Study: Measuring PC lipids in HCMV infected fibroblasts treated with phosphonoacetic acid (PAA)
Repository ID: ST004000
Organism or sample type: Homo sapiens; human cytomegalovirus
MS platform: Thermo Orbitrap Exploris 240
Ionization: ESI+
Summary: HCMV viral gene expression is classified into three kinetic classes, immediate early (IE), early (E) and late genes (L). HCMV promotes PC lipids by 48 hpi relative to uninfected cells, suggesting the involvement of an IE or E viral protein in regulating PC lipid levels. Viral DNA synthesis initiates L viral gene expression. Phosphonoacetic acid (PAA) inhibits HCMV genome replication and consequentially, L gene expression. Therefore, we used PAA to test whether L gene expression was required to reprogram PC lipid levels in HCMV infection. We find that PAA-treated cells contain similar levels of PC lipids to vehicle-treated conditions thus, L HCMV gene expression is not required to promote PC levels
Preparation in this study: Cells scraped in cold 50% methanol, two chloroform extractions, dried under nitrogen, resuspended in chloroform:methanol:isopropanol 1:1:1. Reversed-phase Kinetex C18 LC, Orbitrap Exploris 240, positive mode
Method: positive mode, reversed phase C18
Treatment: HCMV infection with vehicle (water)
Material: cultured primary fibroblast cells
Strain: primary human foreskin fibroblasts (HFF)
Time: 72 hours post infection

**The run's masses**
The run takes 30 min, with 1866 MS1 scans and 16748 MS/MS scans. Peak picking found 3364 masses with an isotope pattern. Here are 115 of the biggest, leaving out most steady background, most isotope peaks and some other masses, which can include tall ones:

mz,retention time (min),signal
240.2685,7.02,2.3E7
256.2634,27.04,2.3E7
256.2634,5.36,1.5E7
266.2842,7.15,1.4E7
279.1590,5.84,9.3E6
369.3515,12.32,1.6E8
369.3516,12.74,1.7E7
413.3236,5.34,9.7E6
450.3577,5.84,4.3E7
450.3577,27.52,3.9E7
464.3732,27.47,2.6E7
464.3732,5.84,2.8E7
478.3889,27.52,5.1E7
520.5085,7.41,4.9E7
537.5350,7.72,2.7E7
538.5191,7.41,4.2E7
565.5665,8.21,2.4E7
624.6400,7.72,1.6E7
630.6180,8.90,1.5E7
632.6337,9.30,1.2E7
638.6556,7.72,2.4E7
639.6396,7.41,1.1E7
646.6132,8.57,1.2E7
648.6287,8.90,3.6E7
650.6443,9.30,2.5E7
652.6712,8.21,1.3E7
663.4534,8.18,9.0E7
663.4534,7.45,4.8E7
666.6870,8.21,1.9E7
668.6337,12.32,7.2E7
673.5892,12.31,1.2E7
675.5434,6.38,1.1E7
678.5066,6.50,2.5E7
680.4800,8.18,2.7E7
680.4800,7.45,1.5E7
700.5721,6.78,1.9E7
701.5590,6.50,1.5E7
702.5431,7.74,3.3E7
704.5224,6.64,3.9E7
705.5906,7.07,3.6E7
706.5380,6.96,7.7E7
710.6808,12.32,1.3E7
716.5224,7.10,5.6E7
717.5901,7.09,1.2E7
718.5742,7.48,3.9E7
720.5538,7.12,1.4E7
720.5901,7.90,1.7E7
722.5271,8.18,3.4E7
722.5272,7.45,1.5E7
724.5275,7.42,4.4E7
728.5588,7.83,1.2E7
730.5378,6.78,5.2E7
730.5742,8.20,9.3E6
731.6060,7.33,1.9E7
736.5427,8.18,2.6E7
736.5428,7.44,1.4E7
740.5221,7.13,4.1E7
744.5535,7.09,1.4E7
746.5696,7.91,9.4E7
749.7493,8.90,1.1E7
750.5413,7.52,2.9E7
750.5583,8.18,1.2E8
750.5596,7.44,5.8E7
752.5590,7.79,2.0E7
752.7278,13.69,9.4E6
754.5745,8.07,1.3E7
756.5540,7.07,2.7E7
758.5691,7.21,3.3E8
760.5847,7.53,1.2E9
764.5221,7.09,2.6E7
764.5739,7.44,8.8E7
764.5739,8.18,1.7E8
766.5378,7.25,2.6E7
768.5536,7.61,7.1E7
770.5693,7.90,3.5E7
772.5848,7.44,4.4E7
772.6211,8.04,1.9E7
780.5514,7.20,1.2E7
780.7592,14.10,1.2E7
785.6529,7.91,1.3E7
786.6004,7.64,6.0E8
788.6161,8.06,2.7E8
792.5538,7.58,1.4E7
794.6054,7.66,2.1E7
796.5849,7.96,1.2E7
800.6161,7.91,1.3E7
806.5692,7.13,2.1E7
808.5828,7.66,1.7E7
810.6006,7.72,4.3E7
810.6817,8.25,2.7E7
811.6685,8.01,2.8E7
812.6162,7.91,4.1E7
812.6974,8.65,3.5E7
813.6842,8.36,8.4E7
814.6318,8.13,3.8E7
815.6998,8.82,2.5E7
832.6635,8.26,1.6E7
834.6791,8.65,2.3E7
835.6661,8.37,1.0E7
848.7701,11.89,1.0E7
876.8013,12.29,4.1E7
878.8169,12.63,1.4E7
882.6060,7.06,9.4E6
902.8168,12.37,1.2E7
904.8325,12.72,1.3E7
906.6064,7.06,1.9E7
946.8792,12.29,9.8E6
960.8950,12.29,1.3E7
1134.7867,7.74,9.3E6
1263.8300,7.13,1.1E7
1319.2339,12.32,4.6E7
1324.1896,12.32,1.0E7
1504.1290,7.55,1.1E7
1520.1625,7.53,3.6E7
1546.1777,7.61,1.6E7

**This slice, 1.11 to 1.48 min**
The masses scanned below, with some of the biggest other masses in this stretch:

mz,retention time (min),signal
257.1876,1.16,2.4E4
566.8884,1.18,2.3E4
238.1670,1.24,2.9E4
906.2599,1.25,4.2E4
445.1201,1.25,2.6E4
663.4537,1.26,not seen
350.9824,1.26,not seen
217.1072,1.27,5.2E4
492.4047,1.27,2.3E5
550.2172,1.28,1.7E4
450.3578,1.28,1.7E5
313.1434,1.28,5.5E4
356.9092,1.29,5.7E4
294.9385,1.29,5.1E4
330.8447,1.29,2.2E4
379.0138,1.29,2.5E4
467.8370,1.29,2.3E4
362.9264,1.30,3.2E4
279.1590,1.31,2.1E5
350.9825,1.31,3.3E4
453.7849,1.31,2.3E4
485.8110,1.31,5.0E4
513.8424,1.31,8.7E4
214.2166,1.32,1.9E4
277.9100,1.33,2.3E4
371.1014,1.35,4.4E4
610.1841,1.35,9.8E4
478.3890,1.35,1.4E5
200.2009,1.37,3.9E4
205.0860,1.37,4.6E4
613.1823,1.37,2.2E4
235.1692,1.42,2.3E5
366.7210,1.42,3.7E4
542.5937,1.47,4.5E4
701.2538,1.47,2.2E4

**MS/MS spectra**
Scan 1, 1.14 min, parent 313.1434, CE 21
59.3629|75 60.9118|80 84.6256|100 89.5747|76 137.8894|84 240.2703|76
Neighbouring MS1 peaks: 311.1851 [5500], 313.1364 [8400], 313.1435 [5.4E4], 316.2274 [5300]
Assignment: Tentative composition C19H21O4+. This scan alone may not settle the call. Much of the strong signal is not assigned to this ion.

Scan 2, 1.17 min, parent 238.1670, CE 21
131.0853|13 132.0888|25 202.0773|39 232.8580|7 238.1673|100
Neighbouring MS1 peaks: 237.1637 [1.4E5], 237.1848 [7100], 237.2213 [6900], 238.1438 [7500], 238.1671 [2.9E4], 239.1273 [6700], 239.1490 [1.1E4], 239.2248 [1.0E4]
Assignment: The ion is C18H21+. The selected precursor is its M+1 isotope peak.

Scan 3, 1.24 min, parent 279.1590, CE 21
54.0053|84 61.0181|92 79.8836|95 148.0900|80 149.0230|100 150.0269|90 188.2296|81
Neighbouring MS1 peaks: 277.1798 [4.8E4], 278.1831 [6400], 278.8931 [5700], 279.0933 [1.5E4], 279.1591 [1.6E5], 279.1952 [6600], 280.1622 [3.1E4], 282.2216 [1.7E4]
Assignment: C16H23O4+; most likely C16H22O4 as [M+H]+. No structure assigned. Much of the strong signal is not assigned to this ion.

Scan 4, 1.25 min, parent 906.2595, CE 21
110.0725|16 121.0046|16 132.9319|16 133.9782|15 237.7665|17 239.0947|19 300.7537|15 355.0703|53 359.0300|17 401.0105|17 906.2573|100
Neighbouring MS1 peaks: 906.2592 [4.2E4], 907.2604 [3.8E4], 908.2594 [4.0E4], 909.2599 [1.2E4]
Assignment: Reads as siloxane background ion. This scan alone may not settle the call.

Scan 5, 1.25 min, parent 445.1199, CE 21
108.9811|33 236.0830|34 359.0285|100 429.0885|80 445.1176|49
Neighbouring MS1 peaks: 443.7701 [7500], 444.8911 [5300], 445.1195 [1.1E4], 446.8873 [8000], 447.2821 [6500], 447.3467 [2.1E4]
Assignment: Reads as siloxane background ion. This scan alone may not settle the call.

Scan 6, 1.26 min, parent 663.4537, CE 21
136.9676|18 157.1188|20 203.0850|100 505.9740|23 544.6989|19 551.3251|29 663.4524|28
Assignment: The ion is C42H64O4P+. This scan alone may not settle the call.

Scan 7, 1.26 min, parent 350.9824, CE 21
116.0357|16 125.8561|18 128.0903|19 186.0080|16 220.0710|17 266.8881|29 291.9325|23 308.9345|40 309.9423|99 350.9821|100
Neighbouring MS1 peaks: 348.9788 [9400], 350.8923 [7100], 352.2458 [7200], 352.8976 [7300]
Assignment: Reads as inorganic or metal-containing ion.

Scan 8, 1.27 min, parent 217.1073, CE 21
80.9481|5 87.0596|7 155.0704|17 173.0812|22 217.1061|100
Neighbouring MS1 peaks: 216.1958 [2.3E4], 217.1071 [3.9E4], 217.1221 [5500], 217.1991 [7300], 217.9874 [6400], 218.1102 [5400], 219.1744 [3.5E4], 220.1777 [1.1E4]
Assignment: Tentative composition C10H17O5+. This scan alone may not settle the call.

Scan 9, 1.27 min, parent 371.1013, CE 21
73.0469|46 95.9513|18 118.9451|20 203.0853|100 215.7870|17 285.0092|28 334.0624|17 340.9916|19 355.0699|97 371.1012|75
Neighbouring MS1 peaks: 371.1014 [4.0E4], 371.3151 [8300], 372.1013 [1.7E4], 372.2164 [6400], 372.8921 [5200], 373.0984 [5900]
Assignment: Reads as siloxane background ion.

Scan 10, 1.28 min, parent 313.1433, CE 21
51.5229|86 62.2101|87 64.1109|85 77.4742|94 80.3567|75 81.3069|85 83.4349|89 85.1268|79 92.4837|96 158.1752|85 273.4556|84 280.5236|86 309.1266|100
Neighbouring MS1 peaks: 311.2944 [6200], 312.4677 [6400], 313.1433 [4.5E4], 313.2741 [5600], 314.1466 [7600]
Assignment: The ion is C19H21O4+. This scan alone may not settle the call. Much of the strong signal is not assigned to this ion.

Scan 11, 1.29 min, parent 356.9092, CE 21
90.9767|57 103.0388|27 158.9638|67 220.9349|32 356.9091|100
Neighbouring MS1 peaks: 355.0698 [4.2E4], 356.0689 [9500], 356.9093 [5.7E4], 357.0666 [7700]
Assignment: Reads as inorganic or metal-containing ion.

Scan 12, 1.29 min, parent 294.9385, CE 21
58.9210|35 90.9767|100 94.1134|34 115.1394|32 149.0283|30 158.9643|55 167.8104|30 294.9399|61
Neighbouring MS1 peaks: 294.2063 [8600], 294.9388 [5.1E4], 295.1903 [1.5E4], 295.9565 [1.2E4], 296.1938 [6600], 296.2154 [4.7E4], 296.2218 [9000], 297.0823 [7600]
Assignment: Reads as salt cluster ion.

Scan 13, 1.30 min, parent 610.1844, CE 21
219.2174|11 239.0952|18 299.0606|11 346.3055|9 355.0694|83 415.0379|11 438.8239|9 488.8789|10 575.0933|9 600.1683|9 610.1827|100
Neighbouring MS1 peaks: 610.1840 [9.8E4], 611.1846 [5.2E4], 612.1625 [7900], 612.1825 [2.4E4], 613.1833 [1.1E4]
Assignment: Reads as siloxane background ion. This scan alone may not settle the call.

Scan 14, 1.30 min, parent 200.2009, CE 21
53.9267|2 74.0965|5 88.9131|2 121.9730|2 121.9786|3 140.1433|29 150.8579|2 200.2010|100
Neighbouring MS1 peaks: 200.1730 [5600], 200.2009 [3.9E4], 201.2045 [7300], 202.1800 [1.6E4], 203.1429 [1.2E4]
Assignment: The ion is C12H26NO+.

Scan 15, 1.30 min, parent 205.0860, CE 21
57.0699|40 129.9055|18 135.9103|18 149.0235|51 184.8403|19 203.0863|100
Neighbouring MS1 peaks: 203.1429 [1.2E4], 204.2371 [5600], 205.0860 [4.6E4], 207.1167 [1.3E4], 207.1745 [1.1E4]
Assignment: Mass differences fit C4H8 to 149.0235. Tentative composition C12H13O3+.

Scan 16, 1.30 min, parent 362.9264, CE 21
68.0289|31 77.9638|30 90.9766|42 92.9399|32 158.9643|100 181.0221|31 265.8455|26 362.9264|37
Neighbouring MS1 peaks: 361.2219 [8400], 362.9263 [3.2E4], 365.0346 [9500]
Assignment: Reads as salt cluster ion.

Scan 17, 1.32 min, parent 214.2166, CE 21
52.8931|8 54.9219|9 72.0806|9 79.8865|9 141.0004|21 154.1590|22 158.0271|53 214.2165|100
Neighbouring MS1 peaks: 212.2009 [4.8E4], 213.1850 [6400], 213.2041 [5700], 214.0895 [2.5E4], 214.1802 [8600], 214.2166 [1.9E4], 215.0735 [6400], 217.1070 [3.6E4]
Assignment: Tentative composition C13H28NO+. The spectrum may be mixed.

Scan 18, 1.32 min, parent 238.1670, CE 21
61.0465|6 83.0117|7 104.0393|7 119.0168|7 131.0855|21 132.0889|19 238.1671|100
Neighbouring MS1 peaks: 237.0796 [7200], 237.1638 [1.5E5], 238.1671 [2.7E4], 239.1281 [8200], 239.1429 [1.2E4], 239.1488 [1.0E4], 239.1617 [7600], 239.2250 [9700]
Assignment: The ion is C18H21+. The selected precursor is its M+1 isotope peak.

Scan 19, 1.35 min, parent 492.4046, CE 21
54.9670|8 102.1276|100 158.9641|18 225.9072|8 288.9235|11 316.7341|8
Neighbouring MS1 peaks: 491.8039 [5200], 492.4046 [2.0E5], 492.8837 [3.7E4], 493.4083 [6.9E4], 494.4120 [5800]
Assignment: Tentative composition C30H54NO4+.

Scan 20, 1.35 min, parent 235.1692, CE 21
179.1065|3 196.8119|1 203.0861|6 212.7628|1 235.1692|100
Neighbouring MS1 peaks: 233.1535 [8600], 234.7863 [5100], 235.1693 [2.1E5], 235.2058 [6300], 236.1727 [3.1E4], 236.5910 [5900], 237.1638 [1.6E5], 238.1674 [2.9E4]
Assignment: Mass differences fit C4H8 to 179.1065. Tentative composition C15H23O2+.

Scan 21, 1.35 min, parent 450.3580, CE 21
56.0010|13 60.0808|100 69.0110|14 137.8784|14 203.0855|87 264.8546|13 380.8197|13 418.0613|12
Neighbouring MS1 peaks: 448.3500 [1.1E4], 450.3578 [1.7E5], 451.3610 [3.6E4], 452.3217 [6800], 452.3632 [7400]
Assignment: Tentative composition C27H48NO4+. This scan alone may not settle the call.

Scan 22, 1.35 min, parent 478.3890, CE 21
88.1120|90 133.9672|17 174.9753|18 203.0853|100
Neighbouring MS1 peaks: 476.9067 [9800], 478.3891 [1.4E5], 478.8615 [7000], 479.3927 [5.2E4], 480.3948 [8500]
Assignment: Tentative composition C29H52NO4+.

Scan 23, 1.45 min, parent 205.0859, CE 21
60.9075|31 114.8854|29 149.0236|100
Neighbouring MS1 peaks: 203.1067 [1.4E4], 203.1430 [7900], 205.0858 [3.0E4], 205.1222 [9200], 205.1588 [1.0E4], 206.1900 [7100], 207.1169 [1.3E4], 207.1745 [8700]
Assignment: The ion is C12H13O3+.

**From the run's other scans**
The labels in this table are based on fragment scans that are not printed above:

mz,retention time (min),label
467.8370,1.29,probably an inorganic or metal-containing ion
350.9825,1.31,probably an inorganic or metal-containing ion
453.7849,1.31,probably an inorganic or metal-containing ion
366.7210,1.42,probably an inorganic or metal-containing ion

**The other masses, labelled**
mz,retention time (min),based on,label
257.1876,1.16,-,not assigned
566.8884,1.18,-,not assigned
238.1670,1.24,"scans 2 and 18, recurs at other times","perhaps an isotope peak of C18H21+ (perhaps background, or a peak's tail)"
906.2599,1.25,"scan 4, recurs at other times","probably a siloxane background ion (perhaps background, or a peak's tail)"
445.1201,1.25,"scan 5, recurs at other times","probably a siloxane background ion (perhaps background, or a peak's tail)"
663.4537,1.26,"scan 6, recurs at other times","probably C42H64O4P+ (not in the survey scan, so doubtful) (perhaps background, or a peak's tail)"
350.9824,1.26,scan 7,"probably an inorganic or metal-containing ion (not in the survey scan, so doubtful)"
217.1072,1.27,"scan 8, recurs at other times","tentatively C10H17O5+ (perhaps background, or a peak's tail)"
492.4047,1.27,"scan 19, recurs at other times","tentatively C30H54NO4+ (perhaps background, or a peak's tail)"
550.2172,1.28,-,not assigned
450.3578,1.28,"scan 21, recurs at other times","tentatively C27H48NO4+ (perhaps background, or a peak's tail)"
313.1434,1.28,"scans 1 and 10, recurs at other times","tentatively C19H21O4+ (the spectrum may be mixed) (perhaps background, or a peak's tail)"
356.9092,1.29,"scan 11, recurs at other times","probably an inorganic or metal-containing ion (perhaps background, or a peak's tail)"
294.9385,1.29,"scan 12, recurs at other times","probably a salt cluster ion (perhaps background, or a peak's tail)"
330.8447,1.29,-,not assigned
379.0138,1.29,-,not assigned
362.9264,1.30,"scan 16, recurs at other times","probably a salt cluster ion (perhaps background, or a peak's tail)"
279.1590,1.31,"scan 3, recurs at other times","probably C16H22O4 [M+H]+ (the spectrum may be mixed) (perhaps background, or a peak's tail)"
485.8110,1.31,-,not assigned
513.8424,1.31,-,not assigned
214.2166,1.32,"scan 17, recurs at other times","tentatively C13H28NO+ (the spectrum may be mixed) (perhaps background, or a peak's tail)"
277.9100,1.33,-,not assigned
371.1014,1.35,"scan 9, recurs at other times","probably a siloxane background ion (perhaps background, or a peak's tail)"
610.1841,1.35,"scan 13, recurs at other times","probably a siloxane background ion (perhaps background, or a peak's tail)"
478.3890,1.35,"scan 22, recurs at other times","tentatively C29H52NO4+ (perhaps background, or a peak's tail)"
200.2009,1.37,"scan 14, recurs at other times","C12H26NO+ (perhaps background, or a peak's tail)"
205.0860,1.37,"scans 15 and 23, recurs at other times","tentatively C12H13O3+ (perhaps background, or a peak's tail)"
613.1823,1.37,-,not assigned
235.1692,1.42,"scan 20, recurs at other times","tentatively C15H23O2+ (perhaps background, or a peak's tail)"
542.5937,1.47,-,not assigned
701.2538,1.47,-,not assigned